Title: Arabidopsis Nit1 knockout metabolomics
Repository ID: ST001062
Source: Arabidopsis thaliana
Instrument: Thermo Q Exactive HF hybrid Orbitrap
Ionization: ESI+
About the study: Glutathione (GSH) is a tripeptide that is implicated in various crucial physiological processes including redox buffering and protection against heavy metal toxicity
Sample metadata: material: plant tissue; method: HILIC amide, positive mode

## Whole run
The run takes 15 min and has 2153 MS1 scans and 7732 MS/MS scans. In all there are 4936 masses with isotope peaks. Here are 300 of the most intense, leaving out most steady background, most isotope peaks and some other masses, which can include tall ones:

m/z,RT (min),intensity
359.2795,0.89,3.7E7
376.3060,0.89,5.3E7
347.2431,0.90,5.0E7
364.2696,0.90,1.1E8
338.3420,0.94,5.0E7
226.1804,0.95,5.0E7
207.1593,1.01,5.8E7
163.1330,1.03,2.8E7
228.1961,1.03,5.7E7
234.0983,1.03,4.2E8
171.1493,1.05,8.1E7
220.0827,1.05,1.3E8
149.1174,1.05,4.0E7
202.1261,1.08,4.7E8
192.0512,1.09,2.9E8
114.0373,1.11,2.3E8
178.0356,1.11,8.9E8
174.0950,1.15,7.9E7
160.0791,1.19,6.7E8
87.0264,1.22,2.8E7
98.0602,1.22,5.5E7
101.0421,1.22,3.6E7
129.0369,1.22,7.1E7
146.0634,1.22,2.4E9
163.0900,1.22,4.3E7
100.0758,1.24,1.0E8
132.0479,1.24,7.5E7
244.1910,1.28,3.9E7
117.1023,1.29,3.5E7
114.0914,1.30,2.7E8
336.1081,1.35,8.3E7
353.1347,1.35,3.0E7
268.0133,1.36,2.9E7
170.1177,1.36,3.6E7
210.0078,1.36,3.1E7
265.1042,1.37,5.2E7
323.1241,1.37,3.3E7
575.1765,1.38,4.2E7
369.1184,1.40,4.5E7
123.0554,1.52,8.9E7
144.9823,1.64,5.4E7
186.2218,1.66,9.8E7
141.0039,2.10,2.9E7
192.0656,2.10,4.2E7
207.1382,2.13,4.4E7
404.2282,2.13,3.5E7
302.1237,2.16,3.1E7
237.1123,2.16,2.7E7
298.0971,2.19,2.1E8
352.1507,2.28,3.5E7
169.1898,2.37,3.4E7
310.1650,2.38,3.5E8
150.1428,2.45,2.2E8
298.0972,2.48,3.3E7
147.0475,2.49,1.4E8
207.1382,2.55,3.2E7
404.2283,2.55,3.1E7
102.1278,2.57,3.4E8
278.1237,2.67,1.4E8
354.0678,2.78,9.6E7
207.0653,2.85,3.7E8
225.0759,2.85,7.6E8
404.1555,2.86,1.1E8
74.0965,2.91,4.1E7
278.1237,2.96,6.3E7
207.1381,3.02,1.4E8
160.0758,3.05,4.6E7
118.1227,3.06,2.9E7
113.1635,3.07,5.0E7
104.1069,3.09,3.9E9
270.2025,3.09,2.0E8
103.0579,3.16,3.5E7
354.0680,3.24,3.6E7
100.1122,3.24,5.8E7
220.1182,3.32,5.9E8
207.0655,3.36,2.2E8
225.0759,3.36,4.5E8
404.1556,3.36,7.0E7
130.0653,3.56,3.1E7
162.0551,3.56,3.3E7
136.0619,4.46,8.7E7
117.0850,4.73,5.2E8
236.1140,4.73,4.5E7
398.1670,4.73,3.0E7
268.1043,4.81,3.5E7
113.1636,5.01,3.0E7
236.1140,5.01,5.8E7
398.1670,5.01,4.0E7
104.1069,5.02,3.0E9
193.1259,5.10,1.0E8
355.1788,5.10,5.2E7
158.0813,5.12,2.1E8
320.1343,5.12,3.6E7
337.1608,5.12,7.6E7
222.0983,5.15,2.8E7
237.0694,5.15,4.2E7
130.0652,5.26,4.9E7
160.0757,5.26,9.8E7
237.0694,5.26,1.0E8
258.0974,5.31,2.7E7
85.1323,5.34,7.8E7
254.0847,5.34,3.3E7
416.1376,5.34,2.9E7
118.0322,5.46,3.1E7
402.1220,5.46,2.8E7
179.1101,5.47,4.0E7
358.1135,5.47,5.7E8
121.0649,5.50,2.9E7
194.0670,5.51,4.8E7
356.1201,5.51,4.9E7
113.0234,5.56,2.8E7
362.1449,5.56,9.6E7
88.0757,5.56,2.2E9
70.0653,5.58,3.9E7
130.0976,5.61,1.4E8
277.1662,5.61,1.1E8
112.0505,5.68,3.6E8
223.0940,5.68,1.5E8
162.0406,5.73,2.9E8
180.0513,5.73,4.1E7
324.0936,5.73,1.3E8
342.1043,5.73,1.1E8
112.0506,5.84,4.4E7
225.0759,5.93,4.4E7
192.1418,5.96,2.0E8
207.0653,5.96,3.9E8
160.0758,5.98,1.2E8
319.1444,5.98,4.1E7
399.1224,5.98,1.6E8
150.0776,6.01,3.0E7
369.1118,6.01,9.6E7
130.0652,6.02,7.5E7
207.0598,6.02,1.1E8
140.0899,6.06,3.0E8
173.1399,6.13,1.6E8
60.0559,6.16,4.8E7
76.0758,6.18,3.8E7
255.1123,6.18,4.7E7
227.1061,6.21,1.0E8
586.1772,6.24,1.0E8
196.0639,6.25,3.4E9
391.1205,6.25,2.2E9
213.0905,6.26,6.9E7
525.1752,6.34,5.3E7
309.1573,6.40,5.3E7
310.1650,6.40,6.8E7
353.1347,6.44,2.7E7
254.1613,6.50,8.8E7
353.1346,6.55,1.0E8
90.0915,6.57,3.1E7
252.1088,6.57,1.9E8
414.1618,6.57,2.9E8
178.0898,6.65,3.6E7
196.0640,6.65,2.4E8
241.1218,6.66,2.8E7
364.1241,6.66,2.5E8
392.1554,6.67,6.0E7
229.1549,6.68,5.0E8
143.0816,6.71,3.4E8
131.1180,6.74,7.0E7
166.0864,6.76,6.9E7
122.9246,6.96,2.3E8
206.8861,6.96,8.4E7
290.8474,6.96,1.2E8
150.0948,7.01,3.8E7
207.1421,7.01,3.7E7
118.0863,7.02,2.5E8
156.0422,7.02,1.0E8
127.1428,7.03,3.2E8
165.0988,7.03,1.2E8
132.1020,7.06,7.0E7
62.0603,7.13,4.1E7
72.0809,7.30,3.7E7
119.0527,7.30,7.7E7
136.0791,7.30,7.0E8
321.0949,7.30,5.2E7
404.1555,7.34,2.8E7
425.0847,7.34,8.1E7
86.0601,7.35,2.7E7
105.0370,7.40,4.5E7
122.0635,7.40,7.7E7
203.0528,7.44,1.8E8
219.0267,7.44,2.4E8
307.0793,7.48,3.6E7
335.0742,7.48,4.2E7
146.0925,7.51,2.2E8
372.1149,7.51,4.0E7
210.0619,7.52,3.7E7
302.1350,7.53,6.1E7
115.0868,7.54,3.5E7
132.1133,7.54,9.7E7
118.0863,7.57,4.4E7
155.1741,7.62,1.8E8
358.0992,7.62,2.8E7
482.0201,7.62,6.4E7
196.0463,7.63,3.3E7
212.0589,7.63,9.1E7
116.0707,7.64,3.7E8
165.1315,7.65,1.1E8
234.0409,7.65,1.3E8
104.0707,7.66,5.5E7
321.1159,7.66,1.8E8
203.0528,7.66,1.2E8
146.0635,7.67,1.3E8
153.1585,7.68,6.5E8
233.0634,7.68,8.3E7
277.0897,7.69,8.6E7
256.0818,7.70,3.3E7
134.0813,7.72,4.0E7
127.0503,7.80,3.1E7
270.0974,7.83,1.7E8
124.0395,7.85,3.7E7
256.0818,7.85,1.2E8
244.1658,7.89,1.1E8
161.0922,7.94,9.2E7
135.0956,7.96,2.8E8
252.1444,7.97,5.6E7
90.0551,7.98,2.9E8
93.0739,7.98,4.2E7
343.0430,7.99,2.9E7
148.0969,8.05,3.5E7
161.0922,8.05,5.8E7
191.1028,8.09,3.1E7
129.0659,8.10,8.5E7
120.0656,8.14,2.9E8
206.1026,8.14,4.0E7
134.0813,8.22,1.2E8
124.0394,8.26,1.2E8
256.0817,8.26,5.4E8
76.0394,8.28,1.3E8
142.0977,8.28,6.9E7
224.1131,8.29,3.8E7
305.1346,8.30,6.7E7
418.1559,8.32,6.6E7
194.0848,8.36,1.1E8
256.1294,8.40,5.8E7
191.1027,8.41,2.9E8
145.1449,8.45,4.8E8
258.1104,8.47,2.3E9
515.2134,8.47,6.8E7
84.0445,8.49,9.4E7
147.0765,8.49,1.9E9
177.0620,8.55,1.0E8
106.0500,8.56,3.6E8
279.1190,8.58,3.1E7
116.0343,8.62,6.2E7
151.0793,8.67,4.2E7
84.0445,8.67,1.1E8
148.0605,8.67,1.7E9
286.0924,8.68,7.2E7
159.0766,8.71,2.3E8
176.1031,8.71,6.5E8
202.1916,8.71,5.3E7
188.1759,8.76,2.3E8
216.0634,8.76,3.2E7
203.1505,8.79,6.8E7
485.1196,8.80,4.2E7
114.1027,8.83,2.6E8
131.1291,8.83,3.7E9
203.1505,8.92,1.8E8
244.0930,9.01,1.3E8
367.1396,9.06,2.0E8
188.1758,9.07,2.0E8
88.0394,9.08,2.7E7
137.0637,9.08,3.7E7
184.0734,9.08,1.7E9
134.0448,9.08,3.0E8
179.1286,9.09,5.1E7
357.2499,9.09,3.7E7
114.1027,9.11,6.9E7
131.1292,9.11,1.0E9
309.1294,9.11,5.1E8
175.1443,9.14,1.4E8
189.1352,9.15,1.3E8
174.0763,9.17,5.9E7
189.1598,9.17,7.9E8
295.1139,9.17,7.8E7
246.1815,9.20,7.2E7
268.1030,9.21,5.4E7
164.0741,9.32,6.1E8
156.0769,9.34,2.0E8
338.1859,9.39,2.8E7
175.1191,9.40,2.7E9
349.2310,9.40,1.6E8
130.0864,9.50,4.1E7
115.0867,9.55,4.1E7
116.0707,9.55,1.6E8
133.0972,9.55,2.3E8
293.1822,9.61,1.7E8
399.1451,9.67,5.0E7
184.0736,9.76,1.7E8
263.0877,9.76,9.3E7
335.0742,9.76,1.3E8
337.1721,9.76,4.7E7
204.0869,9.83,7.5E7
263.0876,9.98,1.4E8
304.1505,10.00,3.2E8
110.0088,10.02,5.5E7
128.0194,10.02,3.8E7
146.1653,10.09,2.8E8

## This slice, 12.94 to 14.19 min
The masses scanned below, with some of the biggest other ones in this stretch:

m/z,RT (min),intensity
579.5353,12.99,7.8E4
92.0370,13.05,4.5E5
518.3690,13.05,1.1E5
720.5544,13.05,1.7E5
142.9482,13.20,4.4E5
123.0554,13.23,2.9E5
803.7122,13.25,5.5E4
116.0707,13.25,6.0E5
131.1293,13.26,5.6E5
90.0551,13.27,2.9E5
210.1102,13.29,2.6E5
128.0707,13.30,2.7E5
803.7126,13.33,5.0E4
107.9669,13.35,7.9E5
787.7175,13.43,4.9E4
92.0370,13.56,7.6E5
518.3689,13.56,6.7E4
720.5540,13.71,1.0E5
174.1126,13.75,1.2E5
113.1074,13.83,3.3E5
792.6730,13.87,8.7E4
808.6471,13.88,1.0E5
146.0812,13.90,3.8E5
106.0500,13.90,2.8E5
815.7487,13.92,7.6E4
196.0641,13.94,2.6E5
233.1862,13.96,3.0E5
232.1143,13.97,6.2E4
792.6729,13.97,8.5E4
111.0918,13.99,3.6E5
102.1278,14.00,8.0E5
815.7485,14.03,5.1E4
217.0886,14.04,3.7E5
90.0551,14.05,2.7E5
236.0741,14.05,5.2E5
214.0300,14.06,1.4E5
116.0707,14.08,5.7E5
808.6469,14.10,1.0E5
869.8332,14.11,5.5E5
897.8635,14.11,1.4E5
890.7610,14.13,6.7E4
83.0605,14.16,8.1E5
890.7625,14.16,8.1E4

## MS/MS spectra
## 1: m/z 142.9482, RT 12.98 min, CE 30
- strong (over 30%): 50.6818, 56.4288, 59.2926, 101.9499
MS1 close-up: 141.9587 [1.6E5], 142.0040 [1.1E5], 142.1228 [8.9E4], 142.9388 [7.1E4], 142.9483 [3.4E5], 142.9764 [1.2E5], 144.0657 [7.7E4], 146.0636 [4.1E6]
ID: Likely inorganic or metal-containing ion. This scan alone may not settle the call.

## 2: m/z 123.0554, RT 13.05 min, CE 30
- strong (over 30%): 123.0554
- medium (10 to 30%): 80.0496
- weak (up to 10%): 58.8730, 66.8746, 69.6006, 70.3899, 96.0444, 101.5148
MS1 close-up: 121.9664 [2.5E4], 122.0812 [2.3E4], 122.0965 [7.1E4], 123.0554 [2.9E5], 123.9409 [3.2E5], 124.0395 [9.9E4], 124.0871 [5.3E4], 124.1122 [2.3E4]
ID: [M+H]+ of C6H6N2O: Nicotinamide, NC(=O)c1cccnc1. Class: Pyridines and derivatives.
Peak formulas, by exact mass:
123.0554: precursor
96.0444: C5H6NO+
80.0496: C5H6N+
Structure candidates for C6H6N2O [M+H]+, most likely first:
Nicotinamide, NC(=O)c1cccnc1: 0.93
Isonicotinamide, NC(=O)c1ccncc1: 0.04
other: 0.03

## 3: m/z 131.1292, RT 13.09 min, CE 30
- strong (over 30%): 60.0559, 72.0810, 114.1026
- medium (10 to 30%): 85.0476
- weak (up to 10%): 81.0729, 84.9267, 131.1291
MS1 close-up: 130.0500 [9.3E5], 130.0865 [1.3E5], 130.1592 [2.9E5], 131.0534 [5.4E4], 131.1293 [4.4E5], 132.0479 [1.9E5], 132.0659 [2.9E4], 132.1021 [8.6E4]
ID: Tentatively Agmatine, N=C(N)NCCCCN (C5H14N4, [M+H]+). Class: Organonitrogen compounds.
Peak formulas, by exact mass:
131.1291: precursor
114.1026: C5H12N3+
72.0810: C4H10N+
Structure candidates for C5H14N4 [M+H]+, most likely first:
Agmatine, N=C(N)NCCCCN: 0.68
other: 0.32

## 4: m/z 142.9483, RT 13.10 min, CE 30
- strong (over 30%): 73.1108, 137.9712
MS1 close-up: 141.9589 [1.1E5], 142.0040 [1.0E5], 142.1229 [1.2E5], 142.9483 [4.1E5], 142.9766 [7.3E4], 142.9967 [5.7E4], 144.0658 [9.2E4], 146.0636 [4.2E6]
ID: Likely inorganic or metal-containing ion. This scan alone may not settle the call.

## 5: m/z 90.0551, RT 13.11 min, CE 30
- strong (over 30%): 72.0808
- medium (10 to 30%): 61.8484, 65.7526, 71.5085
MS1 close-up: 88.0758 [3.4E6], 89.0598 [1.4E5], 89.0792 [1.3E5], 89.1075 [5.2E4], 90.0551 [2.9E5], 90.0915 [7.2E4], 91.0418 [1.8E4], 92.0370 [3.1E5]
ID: The ion is C3H8NO2+. This scan alone may not settle the call. Much of the strong signal is not assigned to this ion.

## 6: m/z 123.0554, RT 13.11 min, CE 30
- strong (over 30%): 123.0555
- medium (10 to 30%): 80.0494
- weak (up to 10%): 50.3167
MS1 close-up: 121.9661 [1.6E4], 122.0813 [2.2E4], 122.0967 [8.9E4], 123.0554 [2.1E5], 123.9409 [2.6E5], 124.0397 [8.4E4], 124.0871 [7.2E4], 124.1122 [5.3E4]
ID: Tentatively Nicotinamide, NC(=O)c1cccnc1 (C6H6N2O, [M+H]+). This scan alone may not settle the call.
Peak formulas, by exact mass:
123.0555: precursor
80.0494: C5H6N+
Structure candidates for C6H6N2O [M+H]+, most likely first:
Nicotinamide, NC(=O)c1cccnc1: 0.56
Isonicotinamide, NC(=O)c1ccncc1: 0.15
other: 0.29

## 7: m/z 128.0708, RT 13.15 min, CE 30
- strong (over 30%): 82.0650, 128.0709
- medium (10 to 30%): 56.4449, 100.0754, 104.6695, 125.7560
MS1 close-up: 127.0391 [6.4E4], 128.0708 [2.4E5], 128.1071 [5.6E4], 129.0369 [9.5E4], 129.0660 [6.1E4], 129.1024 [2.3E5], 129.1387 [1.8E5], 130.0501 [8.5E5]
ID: The ion is C6H10NO2+. This scan alone may not settle the call.
Peak formulas, by exact mass:
128.0709: precursor
100.0754: C5H10NO+
82.0650: C5H8N+
Structure candidates for C6H9NO2 [M+H]+, most likely first:
2,3,4,5-tetrahydropyridine-2-carboxylic acid, O=C(O)C1CCCC=N1: 0.10
5-methylidenepyrrolidine-2-carboxylic acid, C=C1CCC(C(=O)O)N1: 0.04
other: 0.86

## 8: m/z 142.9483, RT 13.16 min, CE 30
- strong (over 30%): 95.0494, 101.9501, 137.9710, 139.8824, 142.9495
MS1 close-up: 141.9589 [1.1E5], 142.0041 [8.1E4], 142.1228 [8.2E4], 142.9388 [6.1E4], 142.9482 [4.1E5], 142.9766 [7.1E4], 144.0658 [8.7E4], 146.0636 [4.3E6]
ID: Likely inorganic or metal-containing ion. This scan alone may not settle the call.

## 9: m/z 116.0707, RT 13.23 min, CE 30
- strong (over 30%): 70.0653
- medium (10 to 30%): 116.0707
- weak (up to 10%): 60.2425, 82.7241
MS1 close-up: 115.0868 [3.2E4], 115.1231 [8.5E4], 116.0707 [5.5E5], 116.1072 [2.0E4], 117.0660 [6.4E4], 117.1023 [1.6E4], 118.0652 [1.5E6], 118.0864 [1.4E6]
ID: C5H10NO2+; most likely C5H9NO2 as [M+H]+. No structure assigned. Class: Carboxylic acids and derivatives. This scan alone may not settle the call.
Peak formulas, by exact mass:
116.0707: precursor
70.0653: C4H8N+
Structure candidates for C5H9NO2 [M+H]+, most likely first:
Proline, O=C(O)C1CCCN1: 0.32
Allylglycine, C=CCC(N)C(=O)O: 0.05
other: 0.63

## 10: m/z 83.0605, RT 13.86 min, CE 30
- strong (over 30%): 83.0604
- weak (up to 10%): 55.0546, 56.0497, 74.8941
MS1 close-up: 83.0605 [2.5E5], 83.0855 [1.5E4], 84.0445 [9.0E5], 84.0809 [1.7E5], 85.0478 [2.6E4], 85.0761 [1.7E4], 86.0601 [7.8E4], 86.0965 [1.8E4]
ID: C4H7N2+; most likely C4H6N2 as [M+H]+. No structure assigned.

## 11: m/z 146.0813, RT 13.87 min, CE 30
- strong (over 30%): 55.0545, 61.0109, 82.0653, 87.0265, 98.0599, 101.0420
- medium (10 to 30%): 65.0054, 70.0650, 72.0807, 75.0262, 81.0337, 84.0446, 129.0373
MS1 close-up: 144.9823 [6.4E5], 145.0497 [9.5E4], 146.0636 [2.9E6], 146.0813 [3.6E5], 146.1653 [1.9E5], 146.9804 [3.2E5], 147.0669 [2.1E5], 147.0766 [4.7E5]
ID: Tentatively N-Isobutyrylglycine, CC(C)C(=O)NCC(=O)O or a related isomer (C6H11NO3, [M+H]+). The spectrum may be mixed.
Peak formulas, by exact mass:
98.0599: C5H8NO+
84.0446: C4H6NO+
82.0653: C5H8N+
81.0337: C5H5O+
72.0807: C4H10N+
70.0650: C4H8N+
55.0545: C4H7+
Structure candidates for C6H11NO3 [M+H]+, most likely first:
N-Isobutyrylglycine, CC(C)C(=O)NCC(=O)O: 0.27
O=C(O)C1CCC(O)CN1: 0.04
other: 0.69

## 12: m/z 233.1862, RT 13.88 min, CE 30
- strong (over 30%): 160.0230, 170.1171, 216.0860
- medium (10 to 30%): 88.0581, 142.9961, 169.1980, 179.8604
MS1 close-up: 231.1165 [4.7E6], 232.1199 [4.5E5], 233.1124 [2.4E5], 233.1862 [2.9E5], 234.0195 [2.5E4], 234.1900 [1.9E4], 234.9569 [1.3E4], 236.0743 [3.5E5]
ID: Best ion formula, uncertain: C11H25N2O3+. Much of the strong signal is not assigned to this ion.

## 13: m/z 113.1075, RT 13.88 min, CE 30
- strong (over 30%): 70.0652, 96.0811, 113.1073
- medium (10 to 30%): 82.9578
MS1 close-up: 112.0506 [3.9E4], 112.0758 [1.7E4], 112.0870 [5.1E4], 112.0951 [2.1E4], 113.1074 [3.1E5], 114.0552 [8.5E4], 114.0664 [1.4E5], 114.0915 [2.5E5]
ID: C6H13N2+; most likely C6H12N2 as [M+H]+. No structure assigned.
Peak formulas, by exact mass:
113.1073: precursor
96.0811: C6H10N+
70.0652: C4H8N+

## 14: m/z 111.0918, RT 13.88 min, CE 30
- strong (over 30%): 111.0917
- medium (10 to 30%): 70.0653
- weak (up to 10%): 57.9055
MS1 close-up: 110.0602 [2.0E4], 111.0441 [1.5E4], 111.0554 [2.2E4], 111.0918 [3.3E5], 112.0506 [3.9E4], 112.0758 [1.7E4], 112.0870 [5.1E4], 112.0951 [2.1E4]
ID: The ion is C6H11N2+. This scan alone may not settle the call.
Peak formulas, by exact mass:
111.0917: precursor
70.0653: C4H8N+

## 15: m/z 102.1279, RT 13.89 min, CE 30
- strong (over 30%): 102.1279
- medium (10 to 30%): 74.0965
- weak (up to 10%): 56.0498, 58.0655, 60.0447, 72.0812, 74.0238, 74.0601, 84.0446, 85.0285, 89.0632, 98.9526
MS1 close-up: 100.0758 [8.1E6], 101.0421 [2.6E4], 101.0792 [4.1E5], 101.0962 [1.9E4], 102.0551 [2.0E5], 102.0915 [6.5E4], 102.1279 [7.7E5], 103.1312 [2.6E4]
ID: Likely Triethylamine, CCN(CC)CC (C6H15N, [M+H]+). Class: Organonitrogen compounds.
Peak formulas, by exact mass:
102.1279: precursor
74.0965: C4H12N+
72.0812: C4H10N+
58.0655: C3H8N+
Structure candidates for C6H15N [M+H]+, most likely first:
Triethylamine, CCN(CC)CC: 0.73
other: 0.27

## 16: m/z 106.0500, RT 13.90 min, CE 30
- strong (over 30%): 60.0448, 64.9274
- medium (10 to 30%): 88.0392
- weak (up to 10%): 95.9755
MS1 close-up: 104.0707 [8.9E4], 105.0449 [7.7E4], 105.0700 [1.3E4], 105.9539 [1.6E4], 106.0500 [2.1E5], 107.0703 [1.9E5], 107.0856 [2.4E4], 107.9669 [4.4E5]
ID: Tentatively SERINE, NC(CO)C(=O)O (C3H7NO3, [M+H]+). Class: Carboxylic acids and derivatives.
Peak formulas, by exact mass:
88.0392: C3H6NO2+
60.0448: C2H6NO+
Structure candidates for C3H7NO3 [M+H]+, most likely first:
SERINE, NC(CO)C(=O)O: 0.61
other: 0.39

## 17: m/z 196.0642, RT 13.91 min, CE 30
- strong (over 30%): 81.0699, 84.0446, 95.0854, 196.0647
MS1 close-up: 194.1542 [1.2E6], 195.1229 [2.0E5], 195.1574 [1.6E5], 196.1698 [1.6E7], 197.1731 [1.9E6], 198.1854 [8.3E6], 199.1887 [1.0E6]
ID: Likely MES, O=S(=O)(O)CCN1CCOCC1 (C6H13NO4S, [M+H]+). This scan alone may not settle the call. The spectrum may be mixed.
Peak formulas, by exact mass:
196.0647: precursor
84.0446: C4H6NO+
81.0699: C6H9+
Structure candidates for C6H13NO4S [M+H]+, most likely first:
MES, O=S(=O)(O)CCN1CCOCC1: 0.88
other: 0.12

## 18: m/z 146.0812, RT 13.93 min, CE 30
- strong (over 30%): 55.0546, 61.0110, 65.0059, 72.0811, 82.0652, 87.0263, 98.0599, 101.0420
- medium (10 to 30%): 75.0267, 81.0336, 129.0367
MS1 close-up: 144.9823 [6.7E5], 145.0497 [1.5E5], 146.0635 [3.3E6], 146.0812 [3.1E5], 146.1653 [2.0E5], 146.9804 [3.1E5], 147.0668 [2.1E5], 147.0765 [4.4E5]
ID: Tentatively N-Isobutyrylglycine, CC(C)C(=O)NCC(=O)O or a related isomer (C6H11NO3, [M+H]+). The spectrum may be mixed.
Peak formulas, by exact mass:
98.0599: C5H8NO+
82.0652: C5H8N+
81.0336: C5H5O+
72.0811: C4H10N+
55.0546: C4H7+
Structure candidates for C6H11NO3 [M+H]+, most likely first:
N-Isobutyrylglycine, CC(C)C(=O)NCC(=O)O: 0.27
O=C(O)C1CCC(O)CN1: 0.04
other: 0.69

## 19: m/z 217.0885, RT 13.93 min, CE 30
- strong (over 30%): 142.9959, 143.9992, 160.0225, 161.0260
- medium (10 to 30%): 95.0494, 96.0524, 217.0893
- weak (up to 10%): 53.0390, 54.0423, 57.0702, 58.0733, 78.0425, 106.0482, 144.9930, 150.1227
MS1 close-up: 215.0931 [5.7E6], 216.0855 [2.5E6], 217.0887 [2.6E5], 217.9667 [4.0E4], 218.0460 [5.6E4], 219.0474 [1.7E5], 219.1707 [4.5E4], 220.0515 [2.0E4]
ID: Probably not a sample metabolite as such: magnesium adduct ion, MgC4H16N3O4Na+.

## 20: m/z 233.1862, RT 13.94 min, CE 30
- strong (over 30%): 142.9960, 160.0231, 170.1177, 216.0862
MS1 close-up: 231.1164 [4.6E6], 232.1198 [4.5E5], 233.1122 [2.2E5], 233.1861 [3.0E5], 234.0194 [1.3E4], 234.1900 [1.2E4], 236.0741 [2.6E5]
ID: Best ion formula, uncertain: C11H25N2O3+. Much of the strong signal is not assigned to this ion.

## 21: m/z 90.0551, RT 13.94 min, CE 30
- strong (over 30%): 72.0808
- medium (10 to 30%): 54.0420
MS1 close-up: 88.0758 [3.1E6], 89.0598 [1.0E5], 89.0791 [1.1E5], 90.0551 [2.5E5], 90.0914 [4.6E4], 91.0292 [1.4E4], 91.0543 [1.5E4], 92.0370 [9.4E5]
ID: The ion is C3H8NO2+. This scan alone may not settle the call. Much of the strong signal is not assigned to this ion.

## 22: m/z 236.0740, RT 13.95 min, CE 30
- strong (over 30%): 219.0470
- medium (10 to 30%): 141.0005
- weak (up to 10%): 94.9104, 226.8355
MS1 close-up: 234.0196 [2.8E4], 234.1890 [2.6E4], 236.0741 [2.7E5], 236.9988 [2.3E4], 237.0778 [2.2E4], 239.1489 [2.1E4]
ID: Best ion formula, uncertain: C12H14NO2S+.
Peak formulas, by exact mass:
219.0470: C12H11O2S+
141.0005: C6H5O2S+

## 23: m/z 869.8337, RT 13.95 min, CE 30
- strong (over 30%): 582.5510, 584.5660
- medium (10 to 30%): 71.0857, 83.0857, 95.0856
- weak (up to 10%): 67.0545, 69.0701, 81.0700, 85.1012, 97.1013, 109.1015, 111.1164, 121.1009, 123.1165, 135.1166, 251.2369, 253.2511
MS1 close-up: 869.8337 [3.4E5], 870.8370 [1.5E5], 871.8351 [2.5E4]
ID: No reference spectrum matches. Formula: undetermined. By mass alone: 109.1015 C8H13+, 97.1013 C7H13+, 95.0856 C7H11+, 85.1012 C6H13+, 83.0857 C6H11+, 81.0700 C6H9+, 71.0857 C5H11+, 69.0701 C5H9+, 67.0545 C5H7+.

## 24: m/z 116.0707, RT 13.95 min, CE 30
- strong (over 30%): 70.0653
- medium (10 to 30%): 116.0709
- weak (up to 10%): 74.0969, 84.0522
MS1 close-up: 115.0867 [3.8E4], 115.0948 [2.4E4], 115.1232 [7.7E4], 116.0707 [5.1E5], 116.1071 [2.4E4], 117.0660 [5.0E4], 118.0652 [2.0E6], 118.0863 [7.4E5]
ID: C5H10NO2+; most likely C5H9NO2 as [M+H]+. No structure assigned. Class: Carboxylic acids and derivatives.
Peak formulas, by exact mass:
116.0709: precursor
70.0653: C4H8N+
Structure candidates for C5H9NO2 [M+H]+, most likely first:
Proline, O=C(O)C1CCCN1: 0.36
other: 0.64

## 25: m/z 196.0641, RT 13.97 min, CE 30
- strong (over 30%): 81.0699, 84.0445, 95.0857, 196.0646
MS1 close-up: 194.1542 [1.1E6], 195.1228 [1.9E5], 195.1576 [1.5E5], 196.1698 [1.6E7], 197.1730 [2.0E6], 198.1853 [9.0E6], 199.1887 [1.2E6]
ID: Best ion formula, uncertain: C6H14NO4S+. This scan alone may not settle the call. The spectrum may be mixed.
Peak formulas, by exact mass:
196.0646: precursor
84.0445: C4H6NO+
81.0699: C6H9+

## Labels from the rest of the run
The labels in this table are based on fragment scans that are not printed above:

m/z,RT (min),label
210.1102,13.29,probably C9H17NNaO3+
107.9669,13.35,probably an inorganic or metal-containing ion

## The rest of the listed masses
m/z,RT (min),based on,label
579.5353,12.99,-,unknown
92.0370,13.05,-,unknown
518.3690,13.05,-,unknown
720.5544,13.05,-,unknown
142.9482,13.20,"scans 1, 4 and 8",probably an inorganic or metal-containing ion
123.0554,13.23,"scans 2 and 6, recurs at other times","Nicotinamide, C6H6N2O [M+H]+ (perhaps background, or a peak's tail)"
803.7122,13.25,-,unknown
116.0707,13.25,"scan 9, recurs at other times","probably C5H9NO2 [M+H]+ (perhaps background, or a peak's tail)"
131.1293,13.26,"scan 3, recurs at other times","tentatively Agmatine, C5H14N4 [M+H]+ (perhaps background, or a peak's tail)"
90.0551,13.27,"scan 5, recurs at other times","probably C3H8NO2+ (the spectrum may be mixed) (perhaps background, or a peak's tail)"
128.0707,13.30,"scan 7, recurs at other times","probably C6H10NO2+ (perhaps background, or a peak's tail)"
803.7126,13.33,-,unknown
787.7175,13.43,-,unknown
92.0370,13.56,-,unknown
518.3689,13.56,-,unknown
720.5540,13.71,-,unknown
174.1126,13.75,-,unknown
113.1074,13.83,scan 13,probably C6H12N2 [M+H]+
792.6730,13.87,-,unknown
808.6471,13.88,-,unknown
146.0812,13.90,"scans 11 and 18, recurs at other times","tentatively N-Isobutyrylglycine or an isomer, C6H11NO3 [M+H]+ (the spectrum may be mixed) (perhaps background, or a peak's tail)"
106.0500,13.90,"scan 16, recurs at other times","tentatively SERINE, C3H7NO3 [M+H]+ (perhaps background, or a peak's tail)"
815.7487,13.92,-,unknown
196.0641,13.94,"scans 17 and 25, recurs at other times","likely MES, C6H13NO4S [M+H]+ (the spectrum may be mixed), usually a lab contaminant (perhaps background, or a peak's tail)"
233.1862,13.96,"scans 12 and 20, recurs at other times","tentatively C11H25N2O3+ (the spectrum may be mixed) (perhaps background, or a peak's tail)"
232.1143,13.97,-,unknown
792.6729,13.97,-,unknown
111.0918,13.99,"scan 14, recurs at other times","probably C6H11N2+ (perhaps background, or a peak's tail)"
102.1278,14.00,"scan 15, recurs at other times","likely Triethylamine, C6H15N [M+H]+, usually a lab contaminant (perhaps background, or a peak's tail)"
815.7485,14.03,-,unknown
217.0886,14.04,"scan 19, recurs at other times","probably a magnesium adduct ion (perhaps background, or a peak's tail)"
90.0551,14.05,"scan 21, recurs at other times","probably C3H8NO2+ (the spectrum may be mixed) (perhaps background, or a peak's tail)"
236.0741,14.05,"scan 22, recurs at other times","tentatively C12H14NO2S+ (perhaps background, or a peak's tail)"
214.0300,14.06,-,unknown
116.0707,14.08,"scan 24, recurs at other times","probably C5H9NO2 [M+H]+ (perhaps background, or a peak's tail)"
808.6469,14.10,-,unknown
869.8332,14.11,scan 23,unknown
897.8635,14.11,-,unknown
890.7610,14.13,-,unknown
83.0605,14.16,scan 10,probably C4H6N2 [M+H]+
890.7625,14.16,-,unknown